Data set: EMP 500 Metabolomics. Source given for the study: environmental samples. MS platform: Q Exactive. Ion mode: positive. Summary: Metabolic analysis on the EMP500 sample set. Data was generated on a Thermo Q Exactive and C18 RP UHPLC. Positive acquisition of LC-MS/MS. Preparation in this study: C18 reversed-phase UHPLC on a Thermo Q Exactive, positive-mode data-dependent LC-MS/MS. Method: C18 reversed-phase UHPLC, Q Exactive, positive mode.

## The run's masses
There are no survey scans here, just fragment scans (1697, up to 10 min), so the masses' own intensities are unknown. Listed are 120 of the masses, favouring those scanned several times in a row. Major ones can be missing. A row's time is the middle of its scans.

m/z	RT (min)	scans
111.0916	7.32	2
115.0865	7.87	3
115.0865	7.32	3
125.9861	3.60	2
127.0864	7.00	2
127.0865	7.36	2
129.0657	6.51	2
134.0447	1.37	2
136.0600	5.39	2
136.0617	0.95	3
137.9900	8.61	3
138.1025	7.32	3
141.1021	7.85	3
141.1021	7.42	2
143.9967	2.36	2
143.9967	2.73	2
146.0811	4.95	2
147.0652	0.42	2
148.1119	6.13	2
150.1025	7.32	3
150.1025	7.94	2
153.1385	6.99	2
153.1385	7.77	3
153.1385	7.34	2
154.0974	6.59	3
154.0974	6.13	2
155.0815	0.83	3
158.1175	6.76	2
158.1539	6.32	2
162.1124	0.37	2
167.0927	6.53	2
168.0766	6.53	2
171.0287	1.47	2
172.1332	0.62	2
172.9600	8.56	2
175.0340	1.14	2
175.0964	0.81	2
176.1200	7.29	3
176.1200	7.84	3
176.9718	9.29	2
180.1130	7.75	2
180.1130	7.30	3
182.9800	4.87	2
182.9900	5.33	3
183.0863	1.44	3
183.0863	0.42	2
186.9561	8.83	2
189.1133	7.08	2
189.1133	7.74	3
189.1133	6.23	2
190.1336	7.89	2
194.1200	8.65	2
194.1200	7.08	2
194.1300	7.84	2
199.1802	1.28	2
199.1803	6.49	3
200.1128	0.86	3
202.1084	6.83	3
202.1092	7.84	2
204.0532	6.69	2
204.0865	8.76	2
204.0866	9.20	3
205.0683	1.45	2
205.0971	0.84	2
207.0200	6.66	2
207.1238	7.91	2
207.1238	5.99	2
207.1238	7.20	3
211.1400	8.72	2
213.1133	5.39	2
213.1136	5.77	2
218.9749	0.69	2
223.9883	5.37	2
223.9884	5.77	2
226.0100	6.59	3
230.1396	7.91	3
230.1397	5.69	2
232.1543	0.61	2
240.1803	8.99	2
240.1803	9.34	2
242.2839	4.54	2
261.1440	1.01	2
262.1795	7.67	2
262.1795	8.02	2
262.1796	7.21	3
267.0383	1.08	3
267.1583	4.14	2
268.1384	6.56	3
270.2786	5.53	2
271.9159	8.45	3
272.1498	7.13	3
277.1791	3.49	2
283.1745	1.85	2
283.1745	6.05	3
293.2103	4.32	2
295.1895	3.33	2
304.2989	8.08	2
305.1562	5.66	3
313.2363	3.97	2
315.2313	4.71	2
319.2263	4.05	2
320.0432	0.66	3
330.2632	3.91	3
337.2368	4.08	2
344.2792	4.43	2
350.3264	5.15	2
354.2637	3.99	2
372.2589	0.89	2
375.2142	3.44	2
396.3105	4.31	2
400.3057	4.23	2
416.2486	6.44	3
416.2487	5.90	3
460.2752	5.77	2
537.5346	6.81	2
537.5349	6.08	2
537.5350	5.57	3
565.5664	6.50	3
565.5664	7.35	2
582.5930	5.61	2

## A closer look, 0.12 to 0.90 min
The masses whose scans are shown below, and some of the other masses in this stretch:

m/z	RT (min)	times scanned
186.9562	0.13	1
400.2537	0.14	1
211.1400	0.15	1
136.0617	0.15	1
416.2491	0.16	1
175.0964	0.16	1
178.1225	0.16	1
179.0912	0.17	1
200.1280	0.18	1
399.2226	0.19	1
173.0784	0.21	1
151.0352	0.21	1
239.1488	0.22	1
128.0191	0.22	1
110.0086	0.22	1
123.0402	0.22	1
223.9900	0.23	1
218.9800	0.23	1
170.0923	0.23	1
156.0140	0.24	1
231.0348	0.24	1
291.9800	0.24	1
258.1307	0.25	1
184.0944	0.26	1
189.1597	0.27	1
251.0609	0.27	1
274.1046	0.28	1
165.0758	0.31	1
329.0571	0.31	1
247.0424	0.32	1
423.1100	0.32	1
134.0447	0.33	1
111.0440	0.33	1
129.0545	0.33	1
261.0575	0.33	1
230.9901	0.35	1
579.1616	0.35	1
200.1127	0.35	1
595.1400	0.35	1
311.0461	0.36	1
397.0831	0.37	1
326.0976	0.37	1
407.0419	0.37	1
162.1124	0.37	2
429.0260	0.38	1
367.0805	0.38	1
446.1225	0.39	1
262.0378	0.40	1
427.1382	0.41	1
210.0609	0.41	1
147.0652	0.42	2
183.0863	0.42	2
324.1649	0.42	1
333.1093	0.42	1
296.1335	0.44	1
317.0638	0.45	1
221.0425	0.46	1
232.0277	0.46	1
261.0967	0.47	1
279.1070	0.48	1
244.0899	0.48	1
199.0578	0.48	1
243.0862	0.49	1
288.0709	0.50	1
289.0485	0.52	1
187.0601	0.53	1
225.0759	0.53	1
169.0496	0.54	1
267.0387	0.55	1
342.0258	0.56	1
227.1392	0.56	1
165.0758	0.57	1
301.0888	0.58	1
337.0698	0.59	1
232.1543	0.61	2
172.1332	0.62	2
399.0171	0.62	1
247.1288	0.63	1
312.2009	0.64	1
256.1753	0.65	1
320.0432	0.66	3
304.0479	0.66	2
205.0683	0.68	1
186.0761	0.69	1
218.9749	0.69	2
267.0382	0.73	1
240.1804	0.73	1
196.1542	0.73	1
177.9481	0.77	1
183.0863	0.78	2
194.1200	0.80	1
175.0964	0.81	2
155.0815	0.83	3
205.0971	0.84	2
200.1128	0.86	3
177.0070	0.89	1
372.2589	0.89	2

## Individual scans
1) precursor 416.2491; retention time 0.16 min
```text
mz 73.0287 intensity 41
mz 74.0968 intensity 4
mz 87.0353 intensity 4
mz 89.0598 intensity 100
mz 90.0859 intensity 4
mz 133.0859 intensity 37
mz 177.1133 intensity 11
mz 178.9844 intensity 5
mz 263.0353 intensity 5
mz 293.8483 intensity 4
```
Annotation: C17H38NO10+; most likely C17H34O10 as [M+NH4]+. No structure assigned. (p = 0.89).
Structure candidates for C17H34O10 [M+NH4]+, most likely first: 21% O=COCCOCCOCCOCCOCCOCCOCCOCCO (in silico) | 79% something else
Peaks: 133.0859 C6H13O3+ | 89.0598 C4H9O2+ | 73.0287 C3H5O2+

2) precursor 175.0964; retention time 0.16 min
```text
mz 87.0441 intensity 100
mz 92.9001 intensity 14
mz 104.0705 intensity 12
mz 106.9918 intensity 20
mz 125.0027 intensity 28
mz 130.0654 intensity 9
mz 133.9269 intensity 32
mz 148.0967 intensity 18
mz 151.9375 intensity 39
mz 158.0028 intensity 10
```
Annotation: C8H15O4+; most likely C8H14O4 as [M+H]+. No structure assigned. Much of the strong signal is not assigned to this ion.

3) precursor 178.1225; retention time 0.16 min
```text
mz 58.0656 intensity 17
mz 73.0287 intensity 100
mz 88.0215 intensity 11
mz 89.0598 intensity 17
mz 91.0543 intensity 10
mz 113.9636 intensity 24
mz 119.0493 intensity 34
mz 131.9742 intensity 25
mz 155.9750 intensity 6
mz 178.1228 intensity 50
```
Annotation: Tentative composition C11H16NO+. Much of the strong signal is not assigned to this ion.

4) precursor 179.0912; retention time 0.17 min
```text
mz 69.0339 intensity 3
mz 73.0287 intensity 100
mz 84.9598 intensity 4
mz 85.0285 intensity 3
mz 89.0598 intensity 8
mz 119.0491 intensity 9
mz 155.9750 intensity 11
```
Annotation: C7H15O5+; most likely C7H14O5 as [M+H]+. No structure assigned. A better scan would help confirm this. (p = 0.77).
Structure candidates for C7H14O5 [M+H]+, most likely first: 16% 2-ethoxyoxane-3,4,5-triol, CCOC1OCC(O)C(O)C1O | 4% 5,6-dimethoxyoxane-3,4-diol, COC1OCC(O)C(O)C1OC | 80% something else
Peaks: 89.0598 C4H9O2+ (loss of C3H6O3) | 73.0287 C3H5O2+ (loss of C4H10O3)

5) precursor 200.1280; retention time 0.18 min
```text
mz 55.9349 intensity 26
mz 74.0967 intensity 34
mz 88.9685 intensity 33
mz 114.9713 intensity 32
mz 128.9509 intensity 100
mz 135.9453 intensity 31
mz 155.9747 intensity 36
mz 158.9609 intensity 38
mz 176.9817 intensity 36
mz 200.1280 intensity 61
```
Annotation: Tentative composition C10H18NO3+. A better scan would help confirm this. Much of the strong signal is not assigned to this ion.

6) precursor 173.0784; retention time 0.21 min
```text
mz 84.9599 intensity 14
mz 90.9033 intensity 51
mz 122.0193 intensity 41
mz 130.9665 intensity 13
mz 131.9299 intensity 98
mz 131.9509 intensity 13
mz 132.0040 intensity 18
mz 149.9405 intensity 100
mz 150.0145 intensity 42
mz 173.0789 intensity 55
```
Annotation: Tentative composition C6H14NaO4+. A better scan would help confirm this. Much of the strong signal is not assigned to this ion.

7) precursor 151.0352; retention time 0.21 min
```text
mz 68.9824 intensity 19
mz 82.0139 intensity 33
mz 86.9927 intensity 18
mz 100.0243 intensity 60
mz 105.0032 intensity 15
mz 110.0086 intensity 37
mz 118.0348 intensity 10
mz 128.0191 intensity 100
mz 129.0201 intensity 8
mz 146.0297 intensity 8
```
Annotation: Probably not a sample metabolite as such: magnesium adduct ion, MgC5H7N2O2+. (p = 0.79)

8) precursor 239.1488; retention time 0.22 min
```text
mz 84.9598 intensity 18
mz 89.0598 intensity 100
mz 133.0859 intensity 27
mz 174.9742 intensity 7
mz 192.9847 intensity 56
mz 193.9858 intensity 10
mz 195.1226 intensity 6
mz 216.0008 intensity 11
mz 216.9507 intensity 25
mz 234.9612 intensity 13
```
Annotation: [M+H]+ of C10H22O6; probably pentaethylene glycol, OCCOCCOCCOCCOCCO or a near isomer. Much of the strong signal is not assigned to this ion.

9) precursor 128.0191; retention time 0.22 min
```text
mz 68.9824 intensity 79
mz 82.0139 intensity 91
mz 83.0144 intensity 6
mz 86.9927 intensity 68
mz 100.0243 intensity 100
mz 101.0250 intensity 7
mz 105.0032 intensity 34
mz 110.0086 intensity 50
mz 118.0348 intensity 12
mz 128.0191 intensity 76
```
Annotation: Probably not a sample metabolite as such: magnesium adduct ion, MgC3H6NO3+. (p = 0.56)

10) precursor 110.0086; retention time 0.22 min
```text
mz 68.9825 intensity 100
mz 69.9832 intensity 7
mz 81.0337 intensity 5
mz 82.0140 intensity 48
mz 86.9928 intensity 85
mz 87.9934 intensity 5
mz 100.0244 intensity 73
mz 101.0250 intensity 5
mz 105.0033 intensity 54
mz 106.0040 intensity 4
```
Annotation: Probably not a sample metabolite as such: magnesium adduct ion, MgC3H4NO2+. (p = 0.97)

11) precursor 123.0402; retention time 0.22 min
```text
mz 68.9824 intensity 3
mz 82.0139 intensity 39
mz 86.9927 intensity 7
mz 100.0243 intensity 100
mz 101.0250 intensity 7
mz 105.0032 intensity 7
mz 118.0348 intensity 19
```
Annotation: Probably not a sample metabolite as such: magnesium adduct ion, MgC4H7N2O+. (p = 0.89)

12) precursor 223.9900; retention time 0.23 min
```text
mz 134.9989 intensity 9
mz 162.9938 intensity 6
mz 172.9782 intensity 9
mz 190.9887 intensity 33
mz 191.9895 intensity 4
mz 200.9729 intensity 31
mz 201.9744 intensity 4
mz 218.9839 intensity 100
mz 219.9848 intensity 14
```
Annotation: Reads as metal adduct ion. (p = 0.58)

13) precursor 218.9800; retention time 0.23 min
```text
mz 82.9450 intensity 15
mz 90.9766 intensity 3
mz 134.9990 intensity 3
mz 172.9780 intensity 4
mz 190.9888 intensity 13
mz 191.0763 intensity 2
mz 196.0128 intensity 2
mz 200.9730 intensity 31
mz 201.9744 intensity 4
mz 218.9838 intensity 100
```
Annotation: Reads as inorganic or metal-containing ion. A better scan would help confirm this. (p = 0.78)

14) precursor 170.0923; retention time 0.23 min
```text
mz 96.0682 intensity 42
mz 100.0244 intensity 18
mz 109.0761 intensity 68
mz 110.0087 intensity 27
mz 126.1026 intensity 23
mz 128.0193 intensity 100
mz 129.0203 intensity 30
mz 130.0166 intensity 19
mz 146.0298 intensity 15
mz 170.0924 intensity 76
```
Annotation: Composition C7H12N3O2+; not identified further.

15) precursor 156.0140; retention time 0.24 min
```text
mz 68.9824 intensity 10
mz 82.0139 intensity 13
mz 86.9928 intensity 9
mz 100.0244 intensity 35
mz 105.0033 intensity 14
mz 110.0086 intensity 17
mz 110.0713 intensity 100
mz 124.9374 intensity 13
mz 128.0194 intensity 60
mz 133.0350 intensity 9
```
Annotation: Probably not a sample metabolite as such: magnesium adduct ion, MgC4H6NO4+. (p = 0.60)

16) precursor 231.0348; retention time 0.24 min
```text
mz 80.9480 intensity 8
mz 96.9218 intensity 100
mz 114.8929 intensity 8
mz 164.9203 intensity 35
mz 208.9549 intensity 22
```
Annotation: Reads as inorganic or metal-containing ion. (p = 0.65)

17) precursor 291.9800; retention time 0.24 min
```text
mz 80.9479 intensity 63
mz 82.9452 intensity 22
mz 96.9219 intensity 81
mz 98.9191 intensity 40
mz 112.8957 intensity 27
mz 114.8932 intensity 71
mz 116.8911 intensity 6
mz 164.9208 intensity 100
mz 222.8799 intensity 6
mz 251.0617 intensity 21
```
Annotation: Reads as inorganic or metal-containing ion. (p = 0.65)

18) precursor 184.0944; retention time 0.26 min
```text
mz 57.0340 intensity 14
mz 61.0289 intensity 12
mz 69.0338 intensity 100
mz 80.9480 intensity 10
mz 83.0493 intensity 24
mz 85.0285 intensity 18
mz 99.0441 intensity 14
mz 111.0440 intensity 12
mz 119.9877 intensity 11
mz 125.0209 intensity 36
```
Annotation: C7H15NNaO3+; most likely C7H15NO3 as [M+Na]+. No structure assigned. Another ion of the same compound would help confirm this. (p = 0.72).
Peaks: 125.0209 C4H6NaO3+ (loss of C3H9N) | 111.0440 C6H7O2+ | 99.0441 C5H7O2+ | 85.0285 C4H5O2+ | 83.0493 C5H7O+ | 69.0338 C4H5O+ | 61.0289 C2H5O2+ (loss of C5H10NNaO) | 57.0340 C3H5O+ (loss of C4H10NNaO2)

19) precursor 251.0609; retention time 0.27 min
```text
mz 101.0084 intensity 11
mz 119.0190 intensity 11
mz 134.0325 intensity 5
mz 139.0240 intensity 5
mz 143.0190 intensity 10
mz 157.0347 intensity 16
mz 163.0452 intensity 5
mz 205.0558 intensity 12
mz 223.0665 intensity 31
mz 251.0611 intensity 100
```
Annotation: Neutral losses: CO to 223.0665, CH2O2 to 205.0558, C5H8O4 to 119.0190.

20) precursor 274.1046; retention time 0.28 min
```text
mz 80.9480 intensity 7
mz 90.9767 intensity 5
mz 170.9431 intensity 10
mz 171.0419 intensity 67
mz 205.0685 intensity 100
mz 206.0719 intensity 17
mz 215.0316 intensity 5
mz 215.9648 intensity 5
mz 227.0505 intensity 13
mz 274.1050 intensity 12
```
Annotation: Tentative composition C13H17NNaO4+.

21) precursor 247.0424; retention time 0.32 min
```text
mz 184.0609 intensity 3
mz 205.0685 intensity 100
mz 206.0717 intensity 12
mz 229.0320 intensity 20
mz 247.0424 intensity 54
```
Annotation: Composition C7H12NaO8+; not identified further. A better scan would help confirm this. Much of the strong signal is not assigned to this ion.

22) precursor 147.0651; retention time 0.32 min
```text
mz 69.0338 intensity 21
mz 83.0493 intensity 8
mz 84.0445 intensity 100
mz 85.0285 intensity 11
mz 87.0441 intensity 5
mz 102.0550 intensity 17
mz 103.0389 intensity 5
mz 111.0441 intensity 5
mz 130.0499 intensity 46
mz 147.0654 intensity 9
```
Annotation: Composition C6H11O4+; not identified further. May be an in-source fragment. Much of the strong signal is not assigned to this ion.

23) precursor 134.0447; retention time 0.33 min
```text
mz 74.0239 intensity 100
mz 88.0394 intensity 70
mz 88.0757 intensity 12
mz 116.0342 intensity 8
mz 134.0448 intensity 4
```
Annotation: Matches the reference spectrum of Aspartic acid. Formula C4H7NO4, ion [M+H]+, structure OC(=O)C(N)CC(=O)O.
Peaks: 134.0448 C4H8NO4+ precursor | 116.0342 C4H6NO3+ (loss of H2O) | 88.0394 C3H6NO2+ (loss of CH2O2) | 74.0239 C2H4NO2+ (loss of C2H4O2)

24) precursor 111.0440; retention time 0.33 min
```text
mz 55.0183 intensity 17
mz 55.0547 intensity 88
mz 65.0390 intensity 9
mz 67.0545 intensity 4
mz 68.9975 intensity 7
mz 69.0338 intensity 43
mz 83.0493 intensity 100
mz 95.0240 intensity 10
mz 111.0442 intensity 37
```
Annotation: Composition C6H7O2+; not identified further. (p = 1.00).
Peaks: 111.0442 C6H7O2+ precursor | 83.0493 C5H7O+ (loss of CO) | 69.0338 C4H5O+ (loss of C2H2O) | 68.9975 C3HO2+ (loss of C3H6) | 67.0545 C5H7+ (loss of CO2) | 65.0390 C5H5+ (loss of CH2O2) | 55.0547 C4H7+ (loss of C2O2) | 55.0183 C3H3O+ (loss of C3H4O)

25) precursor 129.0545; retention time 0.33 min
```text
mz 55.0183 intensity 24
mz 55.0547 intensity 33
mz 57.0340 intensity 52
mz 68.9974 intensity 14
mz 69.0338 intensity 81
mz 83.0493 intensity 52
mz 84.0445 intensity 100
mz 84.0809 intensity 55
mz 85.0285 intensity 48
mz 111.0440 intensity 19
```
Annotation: Neutral losses: H2O to 111.0440, CH2O2 to 83.0493, C2H4O2 to 69.0338, C2H2O3 to 55.0547. Low-mass fragments fit 85.0285 C4H5O2+, 84.0445 C4H6NO+, 83.0493 C5H7O+, 69.0338 C4H5O+, 57.0340 C3H5O+, 55.0547 C4H7+, 55.0183 C3H3O+.

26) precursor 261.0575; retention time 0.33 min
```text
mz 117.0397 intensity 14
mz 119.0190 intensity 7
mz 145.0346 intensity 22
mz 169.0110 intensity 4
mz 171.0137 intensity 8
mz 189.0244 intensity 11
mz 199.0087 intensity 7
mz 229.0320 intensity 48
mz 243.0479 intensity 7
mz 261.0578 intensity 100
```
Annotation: C8H14NaO8+; most likely C8H14O8 as [M+Na]+. No structure assigned. (p = 0.79).
Peaks: 261.0578 C8H14NaO8+ precursor | 243.0479 C8H12NaO7+ (loss of H2O) | 229.0320 C7H10NaO7+ (loss of CH4O) | 169.0110 C5H6NaO5+ (loss of C3H8O3)

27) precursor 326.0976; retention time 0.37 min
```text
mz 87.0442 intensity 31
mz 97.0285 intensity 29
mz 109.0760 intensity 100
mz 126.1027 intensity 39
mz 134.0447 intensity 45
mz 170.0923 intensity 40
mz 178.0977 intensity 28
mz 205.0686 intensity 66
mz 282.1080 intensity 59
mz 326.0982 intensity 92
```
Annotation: Neutral losses: CO2 to 282.1080. Candidate ion formulas, none certain: C13H16N3O7+, score 0.74. Top candidate: [M+H]+ of C13H15N3O7. Assuming C13H16N3O7+: peaks explained: 282.1080 C12H16N3O5+, 178.0977 C9H12N3O+, 170.0923 C7H12N3O2+, 134.0447 C4H8NO4+, 126.1027 C6H12N3+, 109.0760 C6H9N2+, 97.0285 C5H5O2+, 87.0442 C4H7O2+.

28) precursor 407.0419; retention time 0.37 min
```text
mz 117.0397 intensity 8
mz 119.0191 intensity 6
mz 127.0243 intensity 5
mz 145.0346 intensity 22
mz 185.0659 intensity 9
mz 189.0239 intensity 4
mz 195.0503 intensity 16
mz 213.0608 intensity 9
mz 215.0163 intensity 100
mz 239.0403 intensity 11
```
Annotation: [2M+Na]+ of C6H8O7, probably Citric acid, O=C(O)CC(O)(CC(=O)O)C(=O)O. (p = 0.85). Likely class: Carboxylic acids and derivatives. Another ion of the same compound would help confirm this.
Peaks: 239.0403 C7H11O9+ (loss of C5H5NaO5) | 215.0163 C6H8NaO7+ (loss of C6H8O7) | 213.0608 C6H13O8+ (loss of C6H3NaO6) | 195.0503 C6H11O7+ | 185.0659 C5H13O7+

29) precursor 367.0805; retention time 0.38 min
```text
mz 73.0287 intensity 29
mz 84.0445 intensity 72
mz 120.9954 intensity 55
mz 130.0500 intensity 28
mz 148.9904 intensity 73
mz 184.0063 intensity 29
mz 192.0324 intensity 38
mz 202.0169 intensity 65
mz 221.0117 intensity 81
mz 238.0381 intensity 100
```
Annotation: [M+H]+ of C12H18N2O9S; best candidate, uncertain: NC(CCC(=O)NC(CSC(CC(=O)O)C(=O)O)C(=O)O)C(=O)O. (p = 0.66).
Structure candidates for C12H18N2O9S [M+H]+, most likely first: 66% NC(CCC(=O)NC(CSC(CC(=O)O)C(=O)O)C(=O)O)C(=O)O | 34% something else
Peaks: 238.0381 C7H12NO6S+ (loss of C5H7NO3) | 221.0117 C7H9O6S+ (loss of C5H10N2O3) | 202.0169 C7H8NO4S+ (loss of C5H11NO5) | 192.0324 C6H10NO4S+ (loss of C6H9NO5) | 184.0063 C7H6NO3S+ (loss of C5H13NO6) | 148.9904 C4H5O4S+ | 130.0500 C5H8NO3+ | 120.9954 C3H5O3S+ | 84.0445 C4H6NO+ | 73.0287 C3H5O2+

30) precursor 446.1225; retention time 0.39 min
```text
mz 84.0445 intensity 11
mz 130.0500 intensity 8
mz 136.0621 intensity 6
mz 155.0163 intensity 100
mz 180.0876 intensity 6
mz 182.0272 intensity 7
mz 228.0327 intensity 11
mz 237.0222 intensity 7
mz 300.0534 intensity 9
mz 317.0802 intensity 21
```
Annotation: Neutral losses: C5H7NO3 to 317.0802. Candidate ion formulas, none certain: C17H24N3O9S+, score 0.52. Top candidate: [M+H]+ of C17H23N3O9S. Assuming C17H24N3O9S+: peaks explained: 317.0802 C12H17N2O6S+, 300.0534 C12H14NO6S+, 237.0222 C11H9O4S+, 228.0327 C9H10NO4S+, 182.0272 C8H8NO2S+, 180.0876 C6H14NO5+, 155.0163 C7H7O2S+, 130.0500 C5H8NO3+, 84.0445 C4H6NO+.

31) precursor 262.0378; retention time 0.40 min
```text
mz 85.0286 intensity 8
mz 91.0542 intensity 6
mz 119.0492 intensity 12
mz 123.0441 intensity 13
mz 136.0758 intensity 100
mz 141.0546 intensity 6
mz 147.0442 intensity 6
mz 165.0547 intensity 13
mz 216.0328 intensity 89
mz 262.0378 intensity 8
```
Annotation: [M+H]+ of C9H11NO6S, probably tyrosine O-sulfate, NC(Cc1ccc(OS(=O)(=O)O)cc1)C(=O)O. (p = 0.76). Likely class: Carboxylic acids and derivatives.
Structure candidates for C9H11NO6S [M+H]+, most likely first: 76% tyrosine O-sulfate, NC(Cc1ccc(OS(=O)(=O)O)cc1)C(=O)O | 24% something else
Peaks: 262.0378 C9H12NO6S+ precursor | 216.0328 C8H10NO4S+ (loss of CH2O2) | 165.0547 C9H9O3+ (loss of H3NO3S) | 141.0546 C7H9O3+ (loss of C2H3NO3S) | 136.0758 C8H10NO+ tyrosine immonium | 123.0441 C7H7O2+ (loss of C2H5NO4S) | 119.0492 C8H7O+ (loss of CH5NO5S) | 91.0542 C7H7+ benzyl/tropylium | 85.0286 C4H5O2+ (loss of C5H7NO4S)

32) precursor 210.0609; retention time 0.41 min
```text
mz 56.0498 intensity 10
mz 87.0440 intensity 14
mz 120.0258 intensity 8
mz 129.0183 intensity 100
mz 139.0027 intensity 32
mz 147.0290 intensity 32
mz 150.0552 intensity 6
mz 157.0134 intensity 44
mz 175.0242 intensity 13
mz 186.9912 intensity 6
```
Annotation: Appears at about the same time as scan 28, and together they fit one molecule, C6H8O7, as [2M+Na]+ there and [M+NH4]+ here. [M+NH4]+ of C6H8O7, probably Citric acid, O=C(O)CC(O)(CC(=O)O)C(=O)O. (p = 0.90).
Structure candidates for C6H8O7 [M+NH4]+, most likely first: 90% Citric acid, O=C(O)CC(O)(CC(=O)O)C(=O)O | 10% something else
Peaks: 175.0242 C6H7O6+ (loss of H2O + NH3) | 157.0134 C6H5O5+ (loss of 2 H2O + NH3) | 147.0290 C5H7O5+ (loss of CH5NO2) | 129.0183 C5H5O4+ | 87.0440 C4H7O2+ (loss of C2H5NO5)

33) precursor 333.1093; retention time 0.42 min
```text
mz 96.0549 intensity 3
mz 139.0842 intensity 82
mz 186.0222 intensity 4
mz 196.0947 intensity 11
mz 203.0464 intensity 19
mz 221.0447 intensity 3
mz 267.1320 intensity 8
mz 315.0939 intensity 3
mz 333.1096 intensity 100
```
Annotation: C11H22N2NaO6S+; most likely C11H22N2O6S as [M+Na]+. No structure assigned. (p = 0.86). Likely class: Carboxylic acids and derivatives.
Structure candidates for C11H22N2O6S [M+Na]+, most likely first: 22% CC(C)(CO)C(O)C(=O)NCCC(=O)NCCS(=O)O (in silico) | 78% something else
Peaks: 333.1096 C11H22N2NaO6S+ precursor | 267.1320 C11H20N2NaO4+ (loss of H2O2S) | 203.0464 C5H12N2NaO3S+ (loss of C6H10O3) | 196.0947 C8H15NNaO3+ (loss of C3H7NO3S) | 139.0842 C5H12N2NaO+ (loss of C6H10O5S)

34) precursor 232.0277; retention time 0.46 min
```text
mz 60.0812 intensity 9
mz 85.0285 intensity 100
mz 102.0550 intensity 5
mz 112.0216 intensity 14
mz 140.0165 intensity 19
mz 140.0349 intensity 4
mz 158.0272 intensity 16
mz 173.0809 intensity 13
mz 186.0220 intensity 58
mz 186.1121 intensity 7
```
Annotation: C8H10NO5S+; most likely C8H9NO5S as [M+H]+. No structure assigned. (p = 0.71).
Peaks: 186.0220 C7H8NO3S+ (loss of CH2O2) | 158.0272 C6H8NO2S+ (loss of C2H2O3) | 140.0349 C6H6NO3+ (loss of C2H4O2S) | 140.0165 C6H6NOS+ (loss of C2H4O4) | 112.0216 C5H6NS+ (loss of C3H4O5) | 102.0550 C4H8NO2+ (loss of C4H2O3S) | 85.0285 C4H5O2+ (loss of C4H5NO3S)

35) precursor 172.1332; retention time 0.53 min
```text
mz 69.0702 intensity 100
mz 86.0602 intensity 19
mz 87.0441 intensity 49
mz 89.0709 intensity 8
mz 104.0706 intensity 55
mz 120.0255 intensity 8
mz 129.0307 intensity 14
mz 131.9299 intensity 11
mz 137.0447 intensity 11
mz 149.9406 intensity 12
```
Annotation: C9H18NO2+; most likely C9H17NO2 as [M+H]+. No structure assigned. (p = 0.85).
Peaks: 104.0706 C4H10NO2+ (loss of C5H8) | 87.0441 C4H7O2+ (loss of C5H11N) | 86.0602 C4H8NO+ (loss of C5H10O) | 69.0702 C5H9+ (loss of C4H9NO2)

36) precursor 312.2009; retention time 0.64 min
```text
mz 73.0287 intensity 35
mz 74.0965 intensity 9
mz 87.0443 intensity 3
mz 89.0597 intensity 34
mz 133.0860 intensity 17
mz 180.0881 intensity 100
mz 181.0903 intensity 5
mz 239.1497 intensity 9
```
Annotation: Tentative composition C13H30NO7+. A better scan would help confirm this.

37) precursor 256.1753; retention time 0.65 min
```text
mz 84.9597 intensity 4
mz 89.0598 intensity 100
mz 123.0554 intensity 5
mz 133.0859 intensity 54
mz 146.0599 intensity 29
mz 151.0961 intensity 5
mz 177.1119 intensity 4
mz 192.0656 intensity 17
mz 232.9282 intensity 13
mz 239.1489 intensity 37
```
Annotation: Tentatively pentaethylene glycol, OCCOCCOCCOCCOCCO or a related isomer (C10H22O6, [M+NH4]+). (p = 0.68). Likely class: Organooxygen compounds. A better scan would help confirm this.
Structure candidates for C10H22O6 [M+NH4]+, most likely first: 34% pentaethylene glycol, OCCOCCOCCOCCOCCO | 66% something else
Peaks: 239.1489 C10H23O6+ (loss of NH3) | 177.1119 C8H17O4+ | 151.0961 C6H15O4+ (loss of C4H11NO2) | 133.0859 C6H13O3+ | 89.0598 C4H9O2+

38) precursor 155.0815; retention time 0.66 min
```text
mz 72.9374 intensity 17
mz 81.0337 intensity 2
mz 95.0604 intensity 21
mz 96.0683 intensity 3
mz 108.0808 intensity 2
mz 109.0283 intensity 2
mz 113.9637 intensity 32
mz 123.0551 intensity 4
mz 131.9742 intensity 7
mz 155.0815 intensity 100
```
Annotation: Reads as inorganic or metal-containing ion. (p = 0.80)

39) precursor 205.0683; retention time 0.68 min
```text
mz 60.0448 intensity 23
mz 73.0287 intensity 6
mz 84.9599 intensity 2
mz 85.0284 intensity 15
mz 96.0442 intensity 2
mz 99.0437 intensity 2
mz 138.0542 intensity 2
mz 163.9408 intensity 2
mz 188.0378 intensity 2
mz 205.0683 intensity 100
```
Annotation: Tentative composition C6H14NaO6+. A better scan would help confirm this.

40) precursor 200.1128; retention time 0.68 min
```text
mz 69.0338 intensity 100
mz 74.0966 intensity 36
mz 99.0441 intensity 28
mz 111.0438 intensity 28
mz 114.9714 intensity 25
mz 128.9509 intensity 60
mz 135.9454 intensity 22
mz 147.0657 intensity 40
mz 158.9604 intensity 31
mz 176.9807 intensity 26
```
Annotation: Composition C6H18NO6+; not identified further. (p = 0.99).
Peaks: 147.0657 C6H11O4+ (loss of 2 H2O + NH3) | 111.0438 C6H7O2+ | 99.0441 C5H7O2+ | 69.0338 C4H5O+

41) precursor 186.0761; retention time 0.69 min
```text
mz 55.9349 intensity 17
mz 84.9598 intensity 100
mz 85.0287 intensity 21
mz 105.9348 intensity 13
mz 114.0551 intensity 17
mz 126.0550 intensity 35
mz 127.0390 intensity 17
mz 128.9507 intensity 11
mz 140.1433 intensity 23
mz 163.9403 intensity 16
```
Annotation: Composition C8H12NO4+; not identified further. A better scan would help confirm this. Much of the strong signal is not assigned to this ion.

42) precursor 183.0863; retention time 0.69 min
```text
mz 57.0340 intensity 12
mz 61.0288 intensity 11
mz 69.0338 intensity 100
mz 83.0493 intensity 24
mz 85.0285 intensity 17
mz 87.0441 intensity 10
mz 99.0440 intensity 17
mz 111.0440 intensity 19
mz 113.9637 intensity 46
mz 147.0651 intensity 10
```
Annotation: Level 3: C6H14O6 | [M+H]+ | Mannitol or isomer | OCC(O)C(O)C(O)C(O)CO A positional isomer or stereoisomer could give the same spectrum.
Peaks: 147.0651 C6H11O4+ (loss of 2 H2O) | 111.0440 C6H7O2+ | 99.0440 C5H7O2+ | 87.0441 C4H7O2+ | 85.0285 C4H5O2+ | 83.0493 C5H7O+ | 69.0338 C4H5O+ | 61.0288 C2H5O2+ (loss of C4H10O4) | 57.0340 C3H5O+

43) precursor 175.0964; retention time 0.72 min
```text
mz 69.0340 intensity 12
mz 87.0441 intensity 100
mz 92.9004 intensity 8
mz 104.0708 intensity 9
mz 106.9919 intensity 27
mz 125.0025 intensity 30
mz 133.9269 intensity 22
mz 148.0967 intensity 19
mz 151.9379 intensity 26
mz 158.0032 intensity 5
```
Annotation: C8H15O4+; most likely C8H14O4 as [M+H]+. No structure assigned. Much of the strong signal is not assigned to this ion.

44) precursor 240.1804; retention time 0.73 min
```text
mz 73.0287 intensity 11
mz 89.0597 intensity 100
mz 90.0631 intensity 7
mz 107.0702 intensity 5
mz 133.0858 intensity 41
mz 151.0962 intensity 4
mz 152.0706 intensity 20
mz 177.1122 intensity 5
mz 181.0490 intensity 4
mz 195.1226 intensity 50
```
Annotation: [M+NH4]+ of C10H22O5; best candidate, uncertain: 3,6,9,12-Tetraoxatetradecan-1-ol, CCOCCOCCOCCOCCO. (p = 0.54). Likely class: Organooxygen compounds.
Structure candidates for C10H22O5 [M+NH4]+, most likely first: 54% 3,6,9,12-Tetraoxatetradecan-1-ol, CCOCCOCCOCCOCCO | 46% something else
Peaks: 195.1226 C8H19O5+ (loss of C2H7N) | 177.1122 C8H17O4+ | 151.0962 C6H15O4+ (loss of C4H11NO) | 107.0702 C4H11O3+ (loss of C6H15NO2) | 89.0597 C4H9O2+ | 73.0287 C3H5O2+

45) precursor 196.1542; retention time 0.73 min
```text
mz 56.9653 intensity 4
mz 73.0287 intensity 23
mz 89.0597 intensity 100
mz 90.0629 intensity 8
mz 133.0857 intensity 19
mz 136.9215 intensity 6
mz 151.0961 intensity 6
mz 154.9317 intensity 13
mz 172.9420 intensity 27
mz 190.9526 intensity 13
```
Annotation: [M+NH4]+ of C8H18O4, probably 2-[2-(2-Ethoxyethoxy)ethoxy]ethanol, CCOCCOCCOCCO. (p = 0.74).
Structure candidates for C8H18O4 [M+NH4]+, most likely first: 74% 2-[2-(2-Ethoxyethoxy)ethoxy]ethanol, CCOCCOCCOCCO | 26% something else
Peaks: 151.0961 C6H15O4+ (loss of C2H7N) | 133.0857 C6H13O3+ | 89.0597 C4H9O2+ | 73.0287 C3H5O2+

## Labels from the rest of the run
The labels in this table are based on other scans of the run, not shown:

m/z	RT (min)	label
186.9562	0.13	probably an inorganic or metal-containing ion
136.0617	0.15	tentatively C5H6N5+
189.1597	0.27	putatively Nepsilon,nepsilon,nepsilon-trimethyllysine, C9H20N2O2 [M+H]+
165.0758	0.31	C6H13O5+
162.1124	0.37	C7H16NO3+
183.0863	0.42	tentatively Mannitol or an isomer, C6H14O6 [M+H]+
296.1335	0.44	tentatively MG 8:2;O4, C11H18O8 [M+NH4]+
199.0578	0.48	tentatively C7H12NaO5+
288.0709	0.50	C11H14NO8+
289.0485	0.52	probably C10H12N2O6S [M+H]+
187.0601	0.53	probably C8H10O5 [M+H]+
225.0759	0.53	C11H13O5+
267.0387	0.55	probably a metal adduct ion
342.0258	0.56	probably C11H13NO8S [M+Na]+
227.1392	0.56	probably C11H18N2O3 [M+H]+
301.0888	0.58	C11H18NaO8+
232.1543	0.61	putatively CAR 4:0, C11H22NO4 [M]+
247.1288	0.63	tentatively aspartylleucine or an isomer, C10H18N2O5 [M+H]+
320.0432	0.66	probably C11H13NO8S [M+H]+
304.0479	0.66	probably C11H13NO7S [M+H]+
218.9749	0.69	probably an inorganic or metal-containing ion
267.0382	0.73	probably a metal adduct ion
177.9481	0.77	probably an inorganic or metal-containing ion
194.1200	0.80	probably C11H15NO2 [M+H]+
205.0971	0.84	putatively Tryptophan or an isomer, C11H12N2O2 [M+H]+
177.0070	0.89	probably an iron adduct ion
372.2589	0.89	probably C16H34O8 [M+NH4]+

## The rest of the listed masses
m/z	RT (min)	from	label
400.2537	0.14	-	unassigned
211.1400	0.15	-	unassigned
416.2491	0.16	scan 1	probably C17H34O10 [M+NH4]+
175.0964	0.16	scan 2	probably C8H14O4 [M+H]+ (the spectrum may be mixed)
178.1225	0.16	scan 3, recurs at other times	tentatively C11H16NO+ (the spectrum may be mixed) (perhaps background, or a peak's tail)
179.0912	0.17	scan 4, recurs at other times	probably C7H14O5 [M+H]+ (perhaps background, or a peak's tail)
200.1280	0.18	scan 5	tentatively C10H18NO3+ (the spectrum may be mixed)
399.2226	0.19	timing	probably [M+H]+ of the molecule that gives 416.2491 (C17H34O10)
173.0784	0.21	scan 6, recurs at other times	tentatively C6H14NaO4+ (the spectrum may be mixed) (perhaps background, or a peak's tail)
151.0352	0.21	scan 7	probably a magnesium adduct ion
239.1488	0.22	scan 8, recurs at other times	likely pentaethylene glycol or an isomer, C10H22O6 [M+H]+ (the spectrum may be mixed), usually a lab contaminant (perhaps background, or a peak's tail)
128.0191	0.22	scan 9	probably a magnesium adduct ion
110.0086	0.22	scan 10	probably a magnesium adduct ion
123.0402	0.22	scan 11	probably a magnesium adduct ion
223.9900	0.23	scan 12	probably a metal adduct ion
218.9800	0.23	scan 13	probably an inorganic or metal-containing ion
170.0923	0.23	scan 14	probably C7H12N3O2+
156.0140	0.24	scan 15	probably a magnesium adduct ion
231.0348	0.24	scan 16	probably an inorganic or metal-containing ion
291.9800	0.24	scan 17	probably an inorganic or metal-containing ion
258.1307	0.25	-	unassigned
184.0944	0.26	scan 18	probably C7H15NO3 [M+Na]+
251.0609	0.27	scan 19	unassigned
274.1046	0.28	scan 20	tentatively C13H17NNaO4+
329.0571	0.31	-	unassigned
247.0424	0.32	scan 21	probably C7H12NaO8+ (the spectrum may be mixed)
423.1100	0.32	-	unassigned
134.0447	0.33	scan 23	putatively Aspartic acid, C4H7NO4 [M+H]+
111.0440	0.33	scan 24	C6H7O2+
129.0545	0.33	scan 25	unassigned
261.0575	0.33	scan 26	probably C8H14O8 [M+Na]+
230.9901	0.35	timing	probably [M+K]+ of the molecule that gives 210.0609 (likely Citric acid)
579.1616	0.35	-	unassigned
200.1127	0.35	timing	probably [M+NH4]+ of the molecule that gives 183.0863 (tentatively Mannitol or an isomer)
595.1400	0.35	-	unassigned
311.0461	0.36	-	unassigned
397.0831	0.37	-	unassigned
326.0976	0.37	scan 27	unassigned
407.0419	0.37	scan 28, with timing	probably [2M+Na]+ of the molecule that gives 210.0609 (likely Citric acid)
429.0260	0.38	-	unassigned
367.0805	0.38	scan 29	tentatively NC(CCC(=O)NC(CSC(CC(=O)O)C(=O)O)C(=O)O)C(=O)O, C12H18N2O9S [M+H]+
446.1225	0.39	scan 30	unassigned
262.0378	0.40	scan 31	likely tyrosine O-sulfate, C9H11NO6S [M+H]+
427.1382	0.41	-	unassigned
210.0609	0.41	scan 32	likely Citric acid, C6H8O7 [M+NH4]+
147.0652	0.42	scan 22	probably C6H11O4+ (the spectrum may be mixed)
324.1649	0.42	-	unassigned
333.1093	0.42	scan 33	probably C11H22N2O6S [M+Na]+
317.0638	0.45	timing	probably [M+K]+ of the molecule that gives 296.1335 (tentatively MG 8:2;O4)
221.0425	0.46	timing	probably [M+K]+ of the molecule that gives 183.0863 (tentatively Mannitol or an isomer)
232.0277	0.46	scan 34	probably C8H9NO5S [M+H]+
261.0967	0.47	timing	probably [M+H-H2O]+ of the molecule that gives 296.1335 (tentatively MG 8:2;O4)
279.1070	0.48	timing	probably [M+H]+ of the molecule that gives 296.1335 (tentatively MG 8:2;O4)
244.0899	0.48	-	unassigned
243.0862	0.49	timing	probably [M+H-2H2O]+ of the molecule that gives 296.1335 (tentatively MG 8:2;O4)
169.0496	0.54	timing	probably [M+H-H2O]+ of the molecule that gives 187.0601 (C8H10O5)
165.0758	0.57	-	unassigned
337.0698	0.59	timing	probably [M+NH4]+ of the molecule that gives 320.0432 (C11H13NO8S)
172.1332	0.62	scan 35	probably C9H17NO2 [M+H]+
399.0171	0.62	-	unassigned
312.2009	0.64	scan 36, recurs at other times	tentatively C13H30NO7+ (perhaps background, or a peak's tail)
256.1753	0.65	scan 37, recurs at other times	tentatively pentaethylene glycol or an isomer, C10H22O6 [M+NH4]+, usually a lab contaminant (perhaps background, or a peak's tail)
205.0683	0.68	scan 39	tentatively C6H14NaO6+
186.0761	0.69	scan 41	probably C8H12NO4+ (the spectrum may be mixed)
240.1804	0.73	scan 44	tentatively 3,6,9,12-Tetraoxatetradecan-1-ol, C10H22O5 [M+NH4]+, usually a lab contaminant
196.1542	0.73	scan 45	likely 2-[2-(2-Ethoxyethoxy)ethoxy]ethanol, C8H18O4 [M+NH4]+, usually a lab contaminant
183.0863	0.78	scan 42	tentatively Mannitol or an isomer, C6H14O6 [M+H]+
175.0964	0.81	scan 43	probably C8H14O4 [M+H]+ (the spectrum may be mixed)
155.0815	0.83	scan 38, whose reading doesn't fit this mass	unassigned
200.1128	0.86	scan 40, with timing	probably [M+NH4]+ of the molecule that gives 183.0863 (tentatively Mannitol or an isomer)

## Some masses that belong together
- At 0.16 min, 2 masses probably come from one molecule, C17H34O10: 416.2491 [M+NH4]+ and 399.2226 [M+H]+.
- At 0.41 min, 3 masses probably come from one molecule, likely Citric acid (C6H8O7): 210.0609 [M+NH4]+, 230.9901 [M+K]+ and 407.0419 [2M+Na]+.
- At 0.42 min, 3 masses probably come from one molecule, tentatively Mannitol or an isomer (C6H14O6): 183.0863 [M+H]+, 200.1127 [M+NH4]+ and 221.0425 [M+K]+.
- At 0.44 min, 5 masses probably come from one molecule, tentatively MG 8:2;O4 (C11H18O8): 296.1335 [M+NH4]+, 279.1070 [M+H]+, 317.0638 [M+K]+, 261.0967 [M+H-H2O]+ and 243.0862 [M+H-2H2O]+.
- At 0.53 min, 2 masses probably come from one molecule, C8H10O5: 187.0601 [M+H]+ and 169.0496 [M+H-H2O]+.
- At 0.66 min, 2 masses probably come from one molecule, C11H13NO8S: 320.0432 [M+H]+ and 337.0698 [M+NH4]+.
- At 0.78 min, 2 masses probably come from one molecule, tentatively Mannitol or an isomer (C6H14O6): 183.0863 [M+H]+ and 200.1128 [M+NH4]+.